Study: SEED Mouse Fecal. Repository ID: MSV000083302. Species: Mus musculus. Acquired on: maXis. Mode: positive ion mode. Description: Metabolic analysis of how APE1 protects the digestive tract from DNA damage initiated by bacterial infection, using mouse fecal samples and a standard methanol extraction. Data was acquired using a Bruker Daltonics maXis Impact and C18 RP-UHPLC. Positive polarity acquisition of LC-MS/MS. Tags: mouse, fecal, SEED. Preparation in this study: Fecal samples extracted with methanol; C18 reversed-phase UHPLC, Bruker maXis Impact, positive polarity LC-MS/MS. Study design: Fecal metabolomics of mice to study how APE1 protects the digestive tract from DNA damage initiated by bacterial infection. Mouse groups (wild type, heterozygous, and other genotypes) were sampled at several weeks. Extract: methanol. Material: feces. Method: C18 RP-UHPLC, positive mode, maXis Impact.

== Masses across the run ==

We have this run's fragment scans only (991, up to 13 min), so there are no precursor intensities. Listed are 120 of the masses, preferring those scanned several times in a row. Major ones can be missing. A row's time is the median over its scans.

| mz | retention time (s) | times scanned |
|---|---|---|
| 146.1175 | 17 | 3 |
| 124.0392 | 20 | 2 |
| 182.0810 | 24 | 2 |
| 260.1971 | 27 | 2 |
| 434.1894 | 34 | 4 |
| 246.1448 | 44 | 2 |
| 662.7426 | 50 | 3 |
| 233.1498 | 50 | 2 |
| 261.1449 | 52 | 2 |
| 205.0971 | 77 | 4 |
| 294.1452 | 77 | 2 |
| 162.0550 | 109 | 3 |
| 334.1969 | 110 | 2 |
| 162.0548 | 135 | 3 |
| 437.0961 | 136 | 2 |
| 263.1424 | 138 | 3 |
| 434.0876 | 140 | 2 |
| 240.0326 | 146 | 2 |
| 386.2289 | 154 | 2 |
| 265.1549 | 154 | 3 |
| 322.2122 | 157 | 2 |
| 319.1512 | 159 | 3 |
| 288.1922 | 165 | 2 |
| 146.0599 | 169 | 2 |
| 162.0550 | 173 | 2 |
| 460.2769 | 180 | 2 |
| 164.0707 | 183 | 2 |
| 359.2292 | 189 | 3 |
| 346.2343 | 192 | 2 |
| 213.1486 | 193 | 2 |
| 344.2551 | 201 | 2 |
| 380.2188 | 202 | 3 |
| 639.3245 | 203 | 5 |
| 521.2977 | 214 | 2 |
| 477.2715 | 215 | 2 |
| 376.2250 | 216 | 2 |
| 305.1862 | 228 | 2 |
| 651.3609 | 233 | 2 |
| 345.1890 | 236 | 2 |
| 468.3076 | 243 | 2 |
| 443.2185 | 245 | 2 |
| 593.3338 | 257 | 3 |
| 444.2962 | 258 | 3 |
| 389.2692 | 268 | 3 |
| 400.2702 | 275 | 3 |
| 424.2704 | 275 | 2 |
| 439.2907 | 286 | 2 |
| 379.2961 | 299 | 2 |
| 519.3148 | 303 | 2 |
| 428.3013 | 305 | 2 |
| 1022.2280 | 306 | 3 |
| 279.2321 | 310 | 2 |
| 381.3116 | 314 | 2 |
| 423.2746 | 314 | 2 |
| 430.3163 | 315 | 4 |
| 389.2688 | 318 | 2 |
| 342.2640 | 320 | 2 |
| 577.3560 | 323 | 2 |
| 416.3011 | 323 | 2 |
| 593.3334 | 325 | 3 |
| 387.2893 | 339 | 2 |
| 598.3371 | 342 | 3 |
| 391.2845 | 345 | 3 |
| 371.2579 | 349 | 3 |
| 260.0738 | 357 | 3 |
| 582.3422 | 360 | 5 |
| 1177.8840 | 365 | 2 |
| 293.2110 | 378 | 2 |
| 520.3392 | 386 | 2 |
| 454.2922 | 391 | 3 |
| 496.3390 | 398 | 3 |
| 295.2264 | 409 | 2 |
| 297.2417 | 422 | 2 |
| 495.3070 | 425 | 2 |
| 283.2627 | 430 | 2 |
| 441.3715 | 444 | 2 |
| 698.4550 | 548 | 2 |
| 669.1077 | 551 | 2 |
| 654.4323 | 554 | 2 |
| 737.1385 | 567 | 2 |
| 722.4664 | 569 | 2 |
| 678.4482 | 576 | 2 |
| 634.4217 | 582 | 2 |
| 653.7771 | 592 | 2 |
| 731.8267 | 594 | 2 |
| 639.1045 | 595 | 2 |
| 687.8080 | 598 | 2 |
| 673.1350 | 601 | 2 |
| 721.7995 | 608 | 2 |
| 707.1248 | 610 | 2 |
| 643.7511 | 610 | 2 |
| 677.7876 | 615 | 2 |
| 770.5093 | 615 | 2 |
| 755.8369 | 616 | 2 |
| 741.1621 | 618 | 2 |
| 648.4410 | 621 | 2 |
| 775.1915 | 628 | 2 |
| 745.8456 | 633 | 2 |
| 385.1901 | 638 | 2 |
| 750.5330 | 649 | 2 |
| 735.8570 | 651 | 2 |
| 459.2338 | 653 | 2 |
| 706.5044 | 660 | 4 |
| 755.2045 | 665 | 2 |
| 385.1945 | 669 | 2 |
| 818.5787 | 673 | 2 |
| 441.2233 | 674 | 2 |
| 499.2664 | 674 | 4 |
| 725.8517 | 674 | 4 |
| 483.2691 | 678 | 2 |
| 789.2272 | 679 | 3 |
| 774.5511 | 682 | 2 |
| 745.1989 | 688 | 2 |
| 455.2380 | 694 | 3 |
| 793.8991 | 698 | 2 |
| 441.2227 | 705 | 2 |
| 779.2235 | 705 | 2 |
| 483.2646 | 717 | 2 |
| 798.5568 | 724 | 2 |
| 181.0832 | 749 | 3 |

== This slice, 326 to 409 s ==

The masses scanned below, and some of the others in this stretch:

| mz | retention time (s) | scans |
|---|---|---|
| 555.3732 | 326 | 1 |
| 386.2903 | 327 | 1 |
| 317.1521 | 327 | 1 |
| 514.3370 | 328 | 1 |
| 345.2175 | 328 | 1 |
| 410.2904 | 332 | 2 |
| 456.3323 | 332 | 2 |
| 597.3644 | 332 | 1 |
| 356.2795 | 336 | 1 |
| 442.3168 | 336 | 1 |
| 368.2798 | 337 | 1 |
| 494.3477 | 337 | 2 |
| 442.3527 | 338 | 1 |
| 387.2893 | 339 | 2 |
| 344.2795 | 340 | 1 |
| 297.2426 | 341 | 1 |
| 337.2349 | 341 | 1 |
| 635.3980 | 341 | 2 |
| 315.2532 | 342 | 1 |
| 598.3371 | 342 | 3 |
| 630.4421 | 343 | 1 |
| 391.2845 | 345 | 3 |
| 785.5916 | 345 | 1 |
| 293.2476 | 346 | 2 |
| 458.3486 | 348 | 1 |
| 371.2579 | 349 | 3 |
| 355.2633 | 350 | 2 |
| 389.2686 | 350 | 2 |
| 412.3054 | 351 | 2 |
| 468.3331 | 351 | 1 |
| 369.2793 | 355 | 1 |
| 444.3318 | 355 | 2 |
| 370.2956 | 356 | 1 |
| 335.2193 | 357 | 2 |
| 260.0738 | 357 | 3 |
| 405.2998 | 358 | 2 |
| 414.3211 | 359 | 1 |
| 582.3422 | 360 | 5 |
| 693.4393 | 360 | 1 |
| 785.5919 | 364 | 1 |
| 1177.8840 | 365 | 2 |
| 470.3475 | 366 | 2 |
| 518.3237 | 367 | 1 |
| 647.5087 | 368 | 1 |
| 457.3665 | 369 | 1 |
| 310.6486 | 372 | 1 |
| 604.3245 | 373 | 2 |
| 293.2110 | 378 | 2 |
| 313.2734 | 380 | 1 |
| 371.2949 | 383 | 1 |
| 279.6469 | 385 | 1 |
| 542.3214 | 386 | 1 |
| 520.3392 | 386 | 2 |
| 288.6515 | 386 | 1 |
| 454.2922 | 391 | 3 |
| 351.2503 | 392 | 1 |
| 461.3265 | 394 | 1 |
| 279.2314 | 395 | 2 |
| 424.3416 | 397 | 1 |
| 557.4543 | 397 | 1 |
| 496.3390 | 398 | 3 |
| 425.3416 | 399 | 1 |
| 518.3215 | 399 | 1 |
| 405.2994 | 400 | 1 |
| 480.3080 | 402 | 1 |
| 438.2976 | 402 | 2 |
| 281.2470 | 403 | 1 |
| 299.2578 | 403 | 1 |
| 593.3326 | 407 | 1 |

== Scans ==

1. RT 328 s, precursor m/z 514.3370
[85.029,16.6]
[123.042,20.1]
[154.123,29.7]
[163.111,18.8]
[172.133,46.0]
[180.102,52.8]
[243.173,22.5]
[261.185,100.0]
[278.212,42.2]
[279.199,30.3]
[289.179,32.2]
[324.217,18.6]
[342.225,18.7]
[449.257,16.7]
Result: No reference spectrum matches. No formula scored well. By mass alone: 172.133 C9H18NO2+, 154.123 C9H16NO+, 85.029 C4H5O2+.

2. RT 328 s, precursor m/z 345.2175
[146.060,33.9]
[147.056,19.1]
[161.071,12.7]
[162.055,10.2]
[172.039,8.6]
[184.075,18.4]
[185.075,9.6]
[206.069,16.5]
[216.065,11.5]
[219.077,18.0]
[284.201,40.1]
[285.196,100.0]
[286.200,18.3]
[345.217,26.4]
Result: Likely formula C20H28N2O3 ([M+H]+, ion C20H29N2O3+). (p = 0.85).
Annotated peaks:
- 146.060: C9H8NO+
- 147.056: C8H7N2O+
- 161.071: C9H9N2O+
- 162.055: C9H8NO2+
- 172.039: C10H6NO2+
- 184.075: C12H10NO+
- 206.069: C10H10N2O3+•
- 216.065: C12H10NO3+
- 219.077: C11H11N2O3+
- 284.201: C19H26NO+ (CH3NO2 lost)
- 285.196: C18H25N2O+ (C2H4O2 lost)
- 345.217: C20H29N2O3+ precursor

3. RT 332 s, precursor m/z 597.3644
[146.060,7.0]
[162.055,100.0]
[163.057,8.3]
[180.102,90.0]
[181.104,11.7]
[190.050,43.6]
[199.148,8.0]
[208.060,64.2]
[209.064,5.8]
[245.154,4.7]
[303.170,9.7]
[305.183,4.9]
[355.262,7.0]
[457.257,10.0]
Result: Tentatively Stercobilinogen, CCC1C(=O)NC(Cc2[nH]c(Cc3[nH]c(CC4NC(=O)C(C)C4CC)c(C)c3CCC(=O)O)c(CCC(=O)O)c2C)C1C (C33H48N4O6, [M+H]+). This scan alone may not settle the call. (p = 0.66).
Ranked candidates for C33H48N4O6 [M+H]+:
- Stercobilinogen, CCC1C(=O)NC(Cc2[nH]c(Cc3[nH]c(CC4NC(=O)C(C)C4CC)c(C)c3CCC(=O)O)c(CCC(=O)O)c2C)C1C 0.66
- other 0.34
Annotated peaks:
- 146.060: C9H8NO+
- 162.055: C9H8NO2+
- 180.102: C10H14NO2+
- 190.050: C10H8NO3+
- 199.148: C15H19+
- 208.060: C10H10NO4+
- 245.154: C16H21O2+
- 303.170: C17H23N2O3+
- 305.183: C12H25N4O5+
- 355.262: C24H35O2+

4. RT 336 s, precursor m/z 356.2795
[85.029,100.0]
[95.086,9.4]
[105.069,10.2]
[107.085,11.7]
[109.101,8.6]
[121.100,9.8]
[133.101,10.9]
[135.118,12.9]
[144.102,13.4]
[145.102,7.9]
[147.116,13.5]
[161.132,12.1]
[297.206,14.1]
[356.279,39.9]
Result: [M+H]+ of CAR 13:1, C20H37NO4 (rule-based lipid annotation).
Annotated peaks:
- 85.029: C4H5O2+
- 95.086: C7H11+
- 105.069: C8H9+
- 107.085: C8H11+
- 109.101: C8H13+
- 121.100: C9H13+
- 133.101: C10H13+
- 135.118: C10H15+
- 144.102: C7H14NO2+
- 145.102: C11H13+
- 147.116: C11H15+
- 161.132: C12H17+
- 297.206: C17H29O4+ (C3H9N lost)
- 356.279: C20H38NO4+ precursor

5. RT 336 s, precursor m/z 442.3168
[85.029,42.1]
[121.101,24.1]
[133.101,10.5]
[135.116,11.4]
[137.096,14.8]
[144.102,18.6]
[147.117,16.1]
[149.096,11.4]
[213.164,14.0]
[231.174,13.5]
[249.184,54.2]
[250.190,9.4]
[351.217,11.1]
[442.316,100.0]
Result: [M+H]+ of CAR 17:2;O2, C24H43NO6 (rule-based lipid annotation). The places of the oxygens and of any double bond are not determined.
Annotated peaks:
- 85.029: C4H5O2+
- 121.101: C9H13+
- 133.101: C10H13+
- 135.116: C10H15+
- 137.096: C9H13O+
- 144.102: C7H14NO2+
- 147.117: C11H15+
- 149.096: C10H13O+
- 213.164: C16H21+
- 231.174: C16H23O+
- 249.184: C16H25O2+
- 442.316: C24H44NO6+ precursor

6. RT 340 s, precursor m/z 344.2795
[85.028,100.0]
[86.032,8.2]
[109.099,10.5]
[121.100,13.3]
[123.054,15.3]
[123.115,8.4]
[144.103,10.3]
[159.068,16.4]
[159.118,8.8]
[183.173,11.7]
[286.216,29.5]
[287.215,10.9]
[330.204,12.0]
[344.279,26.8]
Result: The ion is C19H38NO4+.

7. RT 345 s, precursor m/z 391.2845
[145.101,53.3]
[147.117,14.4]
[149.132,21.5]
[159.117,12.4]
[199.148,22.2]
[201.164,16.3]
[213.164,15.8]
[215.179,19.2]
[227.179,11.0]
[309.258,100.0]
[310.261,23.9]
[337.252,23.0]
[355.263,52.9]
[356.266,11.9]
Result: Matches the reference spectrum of 12-Ketolithocholic acid. Formula C24H38O4, ion [M+H]+, structure CC(CCC(=O)O)C1CCC2C3CCC4CC(O)CCC4(C)C3CC(=O)C12C. Stereochemistry is not determined.
Annotated peaks:
- 145.101: C11H13+
- 147.117: C11H15+
- 149.132: C11H17+
- 159.117: C12H15+
- 199.148: C15H19+
- 201.164: C15H21+
- 213.164: C16H21+
- 215.179: C16H23+
- 227.179: C17H23+
- 309.258: C23H33+
- 337.252: C24H33O+ (3 H2O lost)
- 355.263: C24H35O2+ (2 H2O lost)

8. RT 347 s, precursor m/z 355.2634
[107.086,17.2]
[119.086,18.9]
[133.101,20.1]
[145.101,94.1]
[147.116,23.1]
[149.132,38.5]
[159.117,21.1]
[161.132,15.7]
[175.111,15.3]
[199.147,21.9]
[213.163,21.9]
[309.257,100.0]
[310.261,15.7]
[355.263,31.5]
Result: Elutes with scan 7, and together they fit one molecule, C24H38O4, as [M+H]+ there and [M+H-2H2O]+ here. So this ion is probably C24H35O2+.
Annotated peaks:
- 107.086: C8H11+
- 119.086: C9H11+
- 133.101: C10H13+
- 145.101: C11H13+
- 147.116: C11H15+
- 149.132: C11H17+
- 159.117: C12H15+
- 161.132: C12H17+
- 175.111: C12H15O+
- 199.147: C15H19+
- 213.163: C16H21+
- 309.257: C23H33+ (CH2O2 lost)
- 355.263: C24H35O2+ precursor

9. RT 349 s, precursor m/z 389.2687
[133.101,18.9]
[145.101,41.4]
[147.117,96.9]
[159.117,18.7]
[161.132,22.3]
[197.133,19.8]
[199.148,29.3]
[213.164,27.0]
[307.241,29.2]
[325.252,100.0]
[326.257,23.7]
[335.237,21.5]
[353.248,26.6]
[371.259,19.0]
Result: The ion is C24H37O4+. (p = 1.00).
Annotated peaks:
- 133.101: C10H13+
- 145.101: C11H13+
- 147.117: C11H15+
- 159.117: C12H15+
- 161.132: C12H17+
- 197.133: C15H17+
- 199.148: C15H19+
- 213.164: C16H21+
- 307.241: C23H31+
- 325.252: C23H33O+ (CH2O2 + H2O lost)
- 335.237: C24H31O+ (3 H2O lost)
- 353.248: C24H33O2+ (2 H2O lost)
- 371.259: C24H35O3+ (H2O lost)

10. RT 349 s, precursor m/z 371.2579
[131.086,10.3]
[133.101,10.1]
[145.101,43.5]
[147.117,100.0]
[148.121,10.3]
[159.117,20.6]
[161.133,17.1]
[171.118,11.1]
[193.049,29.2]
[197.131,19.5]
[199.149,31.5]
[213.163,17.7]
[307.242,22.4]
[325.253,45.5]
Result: The ion is C24H35O3+. (p = 1.00). Likely class: Steroids and steroid derivatives.
Annotated peaks:
- 131.086: C10H11+
- 133.101: C10H13+
- 145.101: C11H13+
- 147.117: C11H15+
- 159.117: C12H15+
- 161.133: C12H17+
- 199.149: C15H19+
- 213.163: C16H21+
- 307.242: C23H31+ (CH2O2 + H2O lost)
- 325.253: C23H33O+ (CH2O2 lost)

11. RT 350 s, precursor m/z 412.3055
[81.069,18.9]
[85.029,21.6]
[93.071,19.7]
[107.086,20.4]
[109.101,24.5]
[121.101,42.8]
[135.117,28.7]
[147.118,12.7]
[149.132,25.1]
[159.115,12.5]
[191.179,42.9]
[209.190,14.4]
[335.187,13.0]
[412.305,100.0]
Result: Level 3: CAR 16:2;O | C23H41NO5 | [M+H]+. The places of the oxygens and of any double bond are not determined.
Annotated peaks:
- 81.069: C6H9+
- 93.071: C7H9+
- 107.086: C8H11+
- 109.101: C8H13+
- 121.101: C9H13+
- 135.117: C10H15+
- 147.118: C11H15+
- 149.132: C11H17+
- 191.179: C14H23+
- 209.190: C14H25O+
- 412.305: C23H42NO5+ precursor

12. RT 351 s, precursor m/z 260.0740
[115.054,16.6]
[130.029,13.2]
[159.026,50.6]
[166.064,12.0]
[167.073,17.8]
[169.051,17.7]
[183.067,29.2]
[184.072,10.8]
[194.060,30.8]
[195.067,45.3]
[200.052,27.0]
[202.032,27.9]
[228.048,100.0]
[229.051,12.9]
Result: The ion is C14H14NO2S+. (p = 0.99).
Annotated peaks:
- 115.054: C9H7+
- 159.026: C10H7S+
- 166.064: C12H8N+ (C2H6O2S lost)
- 167.073: C12H9N+•
- 169.051: C11H7NO+•
- 194.060: C13H8NO+
- 195.067: C13H9NO+•
- 200.052: C12H10NS+ (C2H4O2 lost)
- 202.032: C11H8NOS+ (C3H6O lost)
- 228.048: C13H10NOS+ (CH4O lost)

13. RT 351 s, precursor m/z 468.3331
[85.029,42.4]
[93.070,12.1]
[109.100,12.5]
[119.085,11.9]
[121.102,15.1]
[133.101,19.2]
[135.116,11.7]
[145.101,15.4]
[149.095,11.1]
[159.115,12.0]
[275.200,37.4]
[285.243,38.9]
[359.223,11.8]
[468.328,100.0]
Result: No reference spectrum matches. Ranked ion formulas (unconfirmed): C26H46NO6+, score 0.48. By mass alone: 145.101 C11H13+, 135.116 C10H15+, 133.101 C10H13+, 121.102 C9H13+, 119.085 C9H11+, 109.100 C8H13+, 93.070 C7H9+, 85.029 C4H5O2+.

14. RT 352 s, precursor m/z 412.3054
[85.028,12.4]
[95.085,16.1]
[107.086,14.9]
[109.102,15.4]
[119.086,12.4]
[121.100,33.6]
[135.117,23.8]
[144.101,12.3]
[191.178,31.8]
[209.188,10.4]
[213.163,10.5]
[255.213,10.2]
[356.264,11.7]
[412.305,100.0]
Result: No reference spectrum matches. No formula scored well. By mass alone: 135.117 C10H15+, 121.100 C9H13+, 119.086 C9H11+, 107.086 C8H11+, 95.085 C7H11+, 85.028 C4H5O2+.

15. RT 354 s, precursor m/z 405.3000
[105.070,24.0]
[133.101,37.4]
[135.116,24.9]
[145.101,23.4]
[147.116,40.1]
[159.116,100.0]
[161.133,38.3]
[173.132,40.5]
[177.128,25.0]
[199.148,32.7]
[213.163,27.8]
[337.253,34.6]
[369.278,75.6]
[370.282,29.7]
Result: The ion is C25H41O4+. (p = 1.00).
Annotated peaks:
- 105.070: C8H9+
- 133.101: C10H13+
- 135.116: C10H15+
- 145.101: C11H13+
- 147.116: C11H15+
- 159.116: C12H15+
- 161.133: C12H17+
- 173.132: C13H17+
- 177.128: C12H17O+
- 199.148: C15H19+
- 213.163: C16H21+
- 337.253: C24H33O+
- 369.278: C25H37O2+ (2 H2O lost)

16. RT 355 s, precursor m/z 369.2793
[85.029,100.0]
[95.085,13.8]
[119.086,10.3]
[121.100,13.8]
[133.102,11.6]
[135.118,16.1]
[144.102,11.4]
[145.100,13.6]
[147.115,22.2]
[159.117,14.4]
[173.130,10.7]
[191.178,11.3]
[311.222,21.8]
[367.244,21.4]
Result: Best ion formula, uncertain: C25H37O2+. (p = 0.76).
Annotated peaks:
- 85.029: C4H5O2+
- 95.085: C7H11+
- 119.086: C9H11+
- 121.100: C9H13+
- 133.102: C10H13+
- 159.117: C12H15+
- 191.178: C14H23+

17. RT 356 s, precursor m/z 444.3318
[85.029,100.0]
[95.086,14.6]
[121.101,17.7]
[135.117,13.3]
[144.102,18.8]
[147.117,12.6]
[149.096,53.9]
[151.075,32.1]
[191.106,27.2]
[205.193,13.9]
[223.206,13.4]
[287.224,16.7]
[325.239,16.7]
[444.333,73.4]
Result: Lipid: CAR 17:1;O2 (C24H45NO6, [M+H]+).
Annotated peaks:
- 85.029: C4H5O2+
- 95.086: C7H11+
- 121.101: C9H13+
- 135.117: C10H15+
- 144.102: C7H14NO2+
- 147.117: C11H15+
- 149.096: C10H13O+
- 151.075: C9H11O2+
- 191.106: C12H15O2+
- 223.206: C15H27O+
- 325.239: C22H31NO+•
- 444.333: C24H46NO6+ precursor

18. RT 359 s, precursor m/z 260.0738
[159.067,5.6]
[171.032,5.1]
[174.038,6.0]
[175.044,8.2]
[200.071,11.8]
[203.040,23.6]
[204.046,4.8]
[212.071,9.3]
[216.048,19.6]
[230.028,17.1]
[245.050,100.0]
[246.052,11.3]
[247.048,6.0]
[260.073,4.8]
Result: Likely formula C14H13NO2S ([M+H]+, ion C14H14NO2S+). (p = 0.86).
Annotated peaks:
- 174.038: C10H8NS+ (C4H6O2 lost)
- 200.071: C12H10NO2+ (C2H4S lost)
- 203.040: C11H9NOS+•
- 212.071: C13H10NO2+ (CH4S lost)
- 216.048: C12H10NOS+ (C2H4O lost)
- 245.050: C13H11NO2S+•
- 260.073: C14H14NO2S+ precursor

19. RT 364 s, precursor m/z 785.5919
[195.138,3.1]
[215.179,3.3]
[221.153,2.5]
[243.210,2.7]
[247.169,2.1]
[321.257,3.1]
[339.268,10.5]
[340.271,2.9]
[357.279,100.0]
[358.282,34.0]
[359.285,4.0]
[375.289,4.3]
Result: The ion is C48H81O8+. (p = 1.00). Likely class: Steroids and steroid derivatives.
Annotated peaks:
- 339.268: C24H35O+
- 357.279: C24H37O2+
- 375.289: C24H39O3+

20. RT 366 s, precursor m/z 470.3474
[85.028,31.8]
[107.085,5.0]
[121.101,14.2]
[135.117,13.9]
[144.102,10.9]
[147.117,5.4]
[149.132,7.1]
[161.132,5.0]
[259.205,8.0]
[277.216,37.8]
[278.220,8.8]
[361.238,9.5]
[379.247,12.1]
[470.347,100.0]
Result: Level 3: CAR 19:2;O2 | C26H47NO6 | [M+H]+. The places of the oxygens and of any double bond are not determined.
Annotated peaks:
- 85.028: C4H5O2+
- 107.085: C8H11+
- 121.101: C9H13+
- 135.117: C10H15+
- 144.102: C7H14NO2+
- 147.117: C11H15+
- 149.132: C11H17+
- 161.132: C12H17+
- 277.216: C18H29O2+
- 470.347: C26H48NO6+ precursor

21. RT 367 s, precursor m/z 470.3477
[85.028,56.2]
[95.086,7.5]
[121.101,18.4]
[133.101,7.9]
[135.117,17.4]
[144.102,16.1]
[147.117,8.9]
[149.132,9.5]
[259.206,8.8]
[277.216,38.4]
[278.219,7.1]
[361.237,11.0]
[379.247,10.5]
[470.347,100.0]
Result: acylcarnitine; CAR 19:2;O2; C26H47NO6; [M+H]+. The places of the oxygens and of any double bond are not determined.
Annotated peaks:
- 85.028: C4H5O2+
- 95.086: C7H11+
- 121.101: C9H13+
- 133.101: C10H13+
- 135.117: C10H15+
- 144.102: C7H14NO2+
- 147.117: C11H15+
- 149.132: C11H17+
- 277.216: C18H29O2+
- 470.347: C26H48NO6+ precursor

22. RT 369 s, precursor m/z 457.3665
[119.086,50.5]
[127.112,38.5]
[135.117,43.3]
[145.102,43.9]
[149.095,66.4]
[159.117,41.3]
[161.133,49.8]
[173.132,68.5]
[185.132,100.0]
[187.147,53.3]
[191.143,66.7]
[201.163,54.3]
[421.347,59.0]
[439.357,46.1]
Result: The ion is C30H49O3+. (p = 1.00).
Annotated peaks:
- 119.086: C9H11+
- 127.112: C8H15O+
- 135.117: C10H15+
- 145.102: C11H13+
- 149.095: C10H13O+
- 159.117: C12H15+
- 161.133: C12H17+
- 173.132: C13H17+
- 185.132: C14H17+
- 187.147: C14H19+
- 191.143: C13H19O+
- 201.163: C15H21+
- 421.347: C30H45O+ (2 H2O lost)
- 439.357: C30H47O2+ (H2O lost)

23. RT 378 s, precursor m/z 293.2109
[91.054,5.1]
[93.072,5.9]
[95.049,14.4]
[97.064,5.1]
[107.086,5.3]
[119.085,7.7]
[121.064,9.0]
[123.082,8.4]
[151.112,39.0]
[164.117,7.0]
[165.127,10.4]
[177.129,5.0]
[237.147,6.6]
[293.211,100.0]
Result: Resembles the [M+H-H2O]+ spectrum of FA 18:3;O (m/z 277.2162); the precursor differs by +O. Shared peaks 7, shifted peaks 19. That gives C18H29O3+. Treat the relationship as a lead only.
Annotated peaks:
- 91.054: C7H7+
- 95.049: C6H7O+
- 97.064: C6H9O+
- 107.086: C8H11+
- 119.085: C9H11+
- 121.064: C8H9O+
- 151.112: C10H15O+
- 165.127: C11H17O+
- 237.147: C14H21O3+ (C4H8 lost)
- 293.211: C18H29O3+ precursor

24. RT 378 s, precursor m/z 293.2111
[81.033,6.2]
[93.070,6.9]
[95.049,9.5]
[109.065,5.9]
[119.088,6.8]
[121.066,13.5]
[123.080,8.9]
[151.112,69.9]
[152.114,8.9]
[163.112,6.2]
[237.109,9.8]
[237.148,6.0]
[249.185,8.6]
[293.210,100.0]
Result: The ion is C18H29O3+. (p = 0.96).
Annotated peaks:
- 81.033: C5H5O+
- 93.070: C7H9+
- 95.049: C6H7O+
- 109.065: C7H9O+
- 121.066: C8H9O+
- 123.080: C8H11O+
- 151.112: C10H15O+
- 163.112: C11H15O+
- 237.148: C14H21O3+ (C4H8 lost)
- 249.185: C16H25O2+ (C2H4O lost)
- 293.210: C18H29O3+ precursor

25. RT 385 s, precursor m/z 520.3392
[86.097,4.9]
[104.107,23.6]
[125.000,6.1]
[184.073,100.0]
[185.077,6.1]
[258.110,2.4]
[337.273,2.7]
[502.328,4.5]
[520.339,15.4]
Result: Fragments are those of a lysophosphatidylcholine. Mass fits LPC 18:2, C26H50NO7P, as [M+H]+. Double-bond position and branching are not determined.
Annotated peaks:
- 86.097: C5H12N+
- 104.107: C5H14NO+
- 125.000: C2H6O4P+
- 184.073: C5H15NO4P+
- 502.328: C26H49NO6P+ (H2O lost)
- 520.339: C26H51NO7P+ precursor

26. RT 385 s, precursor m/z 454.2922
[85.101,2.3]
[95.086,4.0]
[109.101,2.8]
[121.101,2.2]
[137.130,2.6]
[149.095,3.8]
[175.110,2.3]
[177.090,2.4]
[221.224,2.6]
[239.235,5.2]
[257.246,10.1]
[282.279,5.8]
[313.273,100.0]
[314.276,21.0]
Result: lysophosphatidylethanolamine; LPE 16:0; C21H44NO7P; [M+H]+.
Annotated peaks:
- 95.086: C7H11+
- 282.279: C18H36NO+
- 313.273: C19H37O3+

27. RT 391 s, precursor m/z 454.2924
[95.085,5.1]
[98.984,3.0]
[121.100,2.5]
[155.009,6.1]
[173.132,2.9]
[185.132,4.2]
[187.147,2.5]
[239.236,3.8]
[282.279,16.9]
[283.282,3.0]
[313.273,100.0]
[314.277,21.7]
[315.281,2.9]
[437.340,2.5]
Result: [M+H]+ of LPE 16:0, C21H44NO7P (rule-based lipid annotation). Branching and the place of the chain on the backbone are not determined.
Annotated peaks:
- 95.085: C7H11+
- 155.009: C3H8O5P+
- 185.132: C14H17+
- 282.279: C18H36NO+
- 313.273: C19H37O3+

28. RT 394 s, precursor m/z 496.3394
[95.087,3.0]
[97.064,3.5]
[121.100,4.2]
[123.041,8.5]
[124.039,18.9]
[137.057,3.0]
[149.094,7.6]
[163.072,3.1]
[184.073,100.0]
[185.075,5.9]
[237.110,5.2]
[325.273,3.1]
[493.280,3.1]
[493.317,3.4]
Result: The ion is C24H51NO7P+. (p = 0.99). Likely class: Glycerophospholipids.
Annotated peaks:
- 124.039: C6H6NO2+
- 184.073: C5H15NO4P+

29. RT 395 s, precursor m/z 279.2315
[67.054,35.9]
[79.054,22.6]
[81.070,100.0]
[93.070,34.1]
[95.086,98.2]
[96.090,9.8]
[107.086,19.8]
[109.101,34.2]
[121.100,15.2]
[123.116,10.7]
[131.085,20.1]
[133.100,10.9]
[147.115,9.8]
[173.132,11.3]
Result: The ion is C18H31O2+. (p = 1.00). Likely class: Fatty Acyls.
Annotated peaks:
- 67.054: C5H7+
- 79.054: C6H7+
- 81.070: C6H9+
- 93.070: C7H9+
- 95.086: C7H11+
- 107.086: C8H11+
- 109.101: C8H13+
- 121.100: C9H13+
- 123.116: C9H15+
- 131.085: C10H11+

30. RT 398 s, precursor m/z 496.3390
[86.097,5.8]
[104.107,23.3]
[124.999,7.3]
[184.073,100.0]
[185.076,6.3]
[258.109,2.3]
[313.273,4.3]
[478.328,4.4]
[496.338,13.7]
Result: lysophosphatidylcholine; LPC 16:0; C24H50NO7P; [M+H]+.
Annotated peaks:
- 86.097: C5H12N+
- 104.107: C5H14NO+
- 124.999: C2H6O4P+
- 184.073: C5H15NO4P+
- 313.273: C19H37O3+
- 478.328: C24H49NO6P+ (H2O lost)
- 496.338: C24H51NO7P+ precursor

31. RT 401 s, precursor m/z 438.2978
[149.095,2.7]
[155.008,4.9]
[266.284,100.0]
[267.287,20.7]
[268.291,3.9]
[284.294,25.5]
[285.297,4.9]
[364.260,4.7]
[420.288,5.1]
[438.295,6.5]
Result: Level 3: C21H44NO6P | [M+H]+ | LPE O-16:1 or isomer. Double-bond position and branching are not determined.
Annotated peaks:
- 266.284: C18H36N+
- 284.294: C18H38NO+
- 364.260: C18H39NO4P+ (C3H6O2 lost)
- 420.288: C21H43NO5P+ (H2O lost)
- 438.295: C21H45NO6P+ precursor

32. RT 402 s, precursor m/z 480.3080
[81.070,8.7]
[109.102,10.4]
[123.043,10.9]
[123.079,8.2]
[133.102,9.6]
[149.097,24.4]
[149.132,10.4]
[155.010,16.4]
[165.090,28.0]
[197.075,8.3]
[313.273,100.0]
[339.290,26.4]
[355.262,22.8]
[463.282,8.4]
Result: The ion is C23H47NO7P+. This scan alone may not settle the call. (p = 0.96).
Annotated peaks:
- 81.070: C6H9+
- 109.102: C8H13+
- 133.102: C10H13+
- 149.097: C10H13O+
- 149.132: C11H17+
- 155.010: C3H8O5P+
- 165.090: C10H13O2+
- 313.273: C19H37O3+
- 339.290: C21H39O3+
- 355.262: C17H40O5P+
- 463.282: C23H44O7P+ (NH3 lost)

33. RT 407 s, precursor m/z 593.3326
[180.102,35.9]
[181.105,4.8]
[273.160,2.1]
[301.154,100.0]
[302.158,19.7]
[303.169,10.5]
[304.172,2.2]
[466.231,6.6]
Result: Likely formula C33H44N4O6 ([M+H]+, ion C33H45N4O6+). (p = 0.99). Likely class: Tetrapyrroles and derivatives.
Ranked candidates for C33H44N4O6 [M+H]+:
- Urobilinogen, CCC1=C(C)C(Cc2[nH]c(Cc3[nH]c(CC4NC(=O)C(C)=C4CC)c(C)c3CCC(=O)O)c(CCC(=O)O)c2C)NC1=O 0.45
- other 0.55
Annotated peaks:
- 180.102: C10H14NO2+
- 301.154: C17H21N2O3+
- 303.169: C17H23N2O3+
- 466.231: C26H32N3O5+

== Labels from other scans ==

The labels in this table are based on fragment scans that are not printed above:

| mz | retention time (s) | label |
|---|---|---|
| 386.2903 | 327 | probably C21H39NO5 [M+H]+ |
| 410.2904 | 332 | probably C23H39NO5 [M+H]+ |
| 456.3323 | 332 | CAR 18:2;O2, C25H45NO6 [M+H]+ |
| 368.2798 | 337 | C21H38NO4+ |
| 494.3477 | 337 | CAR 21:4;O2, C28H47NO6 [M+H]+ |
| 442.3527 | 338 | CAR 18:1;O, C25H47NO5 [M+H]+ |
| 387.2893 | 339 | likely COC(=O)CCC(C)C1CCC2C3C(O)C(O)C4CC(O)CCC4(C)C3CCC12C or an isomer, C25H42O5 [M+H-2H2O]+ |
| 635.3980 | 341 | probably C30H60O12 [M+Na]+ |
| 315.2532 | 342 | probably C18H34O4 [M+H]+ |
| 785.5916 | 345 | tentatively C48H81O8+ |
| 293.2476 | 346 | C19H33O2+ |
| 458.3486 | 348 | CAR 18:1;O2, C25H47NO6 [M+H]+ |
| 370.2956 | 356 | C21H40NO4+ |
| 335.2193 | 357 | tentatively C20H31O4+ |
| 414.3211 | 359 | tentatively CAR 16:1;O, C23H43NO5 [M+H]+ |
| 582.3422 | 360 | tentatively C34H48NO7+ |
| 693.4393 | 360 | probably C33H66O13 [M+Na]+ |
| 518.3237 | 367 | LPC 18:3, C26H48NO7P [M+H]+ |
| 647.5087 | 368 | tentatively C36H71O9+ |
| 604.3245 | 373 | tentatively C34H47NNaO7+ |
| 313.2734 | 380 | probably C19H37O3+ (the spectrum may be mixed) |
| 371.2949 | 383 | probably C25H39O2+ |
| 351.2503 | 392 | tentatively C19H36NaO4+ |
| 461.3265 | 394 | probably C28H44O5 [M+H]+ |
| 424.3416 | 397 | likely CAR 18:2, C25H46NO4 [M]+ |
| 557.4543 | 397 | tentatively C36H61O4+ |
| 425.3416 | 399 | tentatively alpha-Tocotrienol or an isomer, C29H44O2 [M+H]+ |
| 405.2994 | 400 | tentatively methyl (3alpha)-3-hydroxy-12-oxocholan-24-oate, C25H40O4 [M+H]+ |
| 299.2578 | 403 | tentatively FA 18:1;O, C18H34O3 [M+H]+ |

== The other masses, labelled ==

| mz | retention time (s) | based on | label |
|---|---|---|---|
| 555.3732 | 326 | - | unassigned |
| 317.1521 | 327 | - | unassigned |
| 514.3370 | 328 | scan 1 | unassigned |
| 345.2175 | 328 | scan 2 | probably C20H28N2O3 [M+H]+ |
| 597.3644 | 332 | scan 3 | tentatively Stercobilinogen, C33H48N4O6 [M+H]+ |
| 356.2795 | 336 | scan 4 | CAR 13:1, C20H37NO4 [M+H]+ |
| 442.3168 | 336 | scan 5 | CAR 17:2;O2, C24H43NO6 [M+H]+ |
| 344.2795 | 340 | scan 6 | probably C19H38NO4+ |
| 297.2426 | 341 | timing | probably [M+H-H2O]+ of the molecule that gives 315.2532 (C18H34O4) |
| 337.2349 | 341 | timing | probably [M+Na]+ of the molecule that gives 315.2532 (C18H34O4) |
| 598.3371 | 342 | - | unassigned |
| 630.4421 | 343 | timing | probably [M+NH4]+ of the molecule that gives 635.3980 (C30H60O12) |
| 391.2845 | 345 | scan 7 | putatively 12-Ketolithocholic acid, C24H38O4 [M+H]+ |
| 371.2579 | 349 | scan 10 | C24H35O3+ |
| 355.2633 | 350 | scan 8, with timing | probably [M+H-2H2O]+ of the molecule that gives 391.2845 (putatively 12-Ketolithocholic acid) |
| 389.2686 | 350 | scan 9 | C24H37O4+ |
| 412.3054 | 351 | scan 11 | CAR 16:2;O, C23H41NO5 [M+H]+ |
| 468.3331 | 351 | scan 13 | unassigned |
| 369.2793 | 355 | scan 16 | tentatively C25H37O2+ |
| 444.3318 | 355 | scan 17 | CAR 17:1;O2, C24H45NO6 [M+H]+ |
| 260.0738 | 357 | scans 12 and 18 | probably C14H13NO2S [M+H]+ |
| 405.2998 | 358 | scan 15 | C25H41O4+ |
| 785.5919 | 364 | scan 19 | C48H81O8+ |
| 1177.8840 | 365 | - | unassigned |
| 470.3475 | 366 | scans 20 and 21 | CAR 19:2;O2, C26H47NO6 [M+H]+ |
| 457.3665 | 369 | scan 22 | C30H49O3+ |
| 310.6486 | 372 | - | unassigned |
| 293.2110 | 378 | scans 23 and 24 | C18H29O3+ |
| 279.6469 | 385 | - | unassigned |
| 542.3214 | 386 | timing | probably [M+Na]+ of the molecule that gives 520.3392 (LPC 18:2) |
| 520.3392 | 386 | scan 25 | LPC 18:2, C26H50NO7P [M+H]+ |
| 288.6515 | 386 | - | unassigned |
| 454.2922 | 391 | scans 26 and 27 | LPE 16:0, C21H44NO7P [M+H]+ |
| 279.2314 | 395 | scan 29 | C18H31O2+ |
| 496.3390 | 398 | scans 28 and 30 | LPC 16:0, C24H50NO7P [M+H]+ |
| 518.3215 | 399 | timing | probably [M+Na]+ of the molecule that gives 496.3390 (LPC 16:0) |
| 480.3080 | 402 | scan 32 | probably C23H47NO7P+ |
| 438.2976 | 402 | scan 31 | tentatively LPE O-16:1 or an isomer, C21H44NO6P [M+H]+ |
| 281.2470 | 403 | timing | probably [M+H-H2O]+ of the molecule that gives 299.2578 (tentatively FA 18:1;O) |
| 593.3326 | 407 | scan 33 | probably C33H44N4O6 [M+H]+ |

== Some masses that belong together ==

- At 341 s, 2 masses probably come from one molecule, C30H60O12: 635.3980 [M+Na]+ and 630.4421 [M+NH4]+.
- At 342 s, 3 masses probably come from one molecule, C18H34O4: 315.2532 [M+H]+, 337.2349 [M+Na]+ and 297.2426 [M+H-H2O]+.
- At 345 s, 2 masses probably come from one molecule, putatively 12-Ketolithocholic acid (C24H38O4): 391.2845 [M+H]+ and 355.2633 [M+H-2H2O]+.
- At 386 s, 2 masses probably come from one molecule, LPC 18:2 (C26H50NO7P): 520.3392 [M+H]+ and 542.3214 [M+Na]+.
- At 398 s, 2 masses probably come from one molecule, LPC 16:0 (C24H50NO7P): 496.3390 [M+H]+ and 518.3215 [M+Na]+.
- At 403 s, 2 masses probably come from one molecule, tentatively FA 18:1;O (C18H34O3): 299.2578 [M+H]+ and 281.2470 [M+H-H2O]+.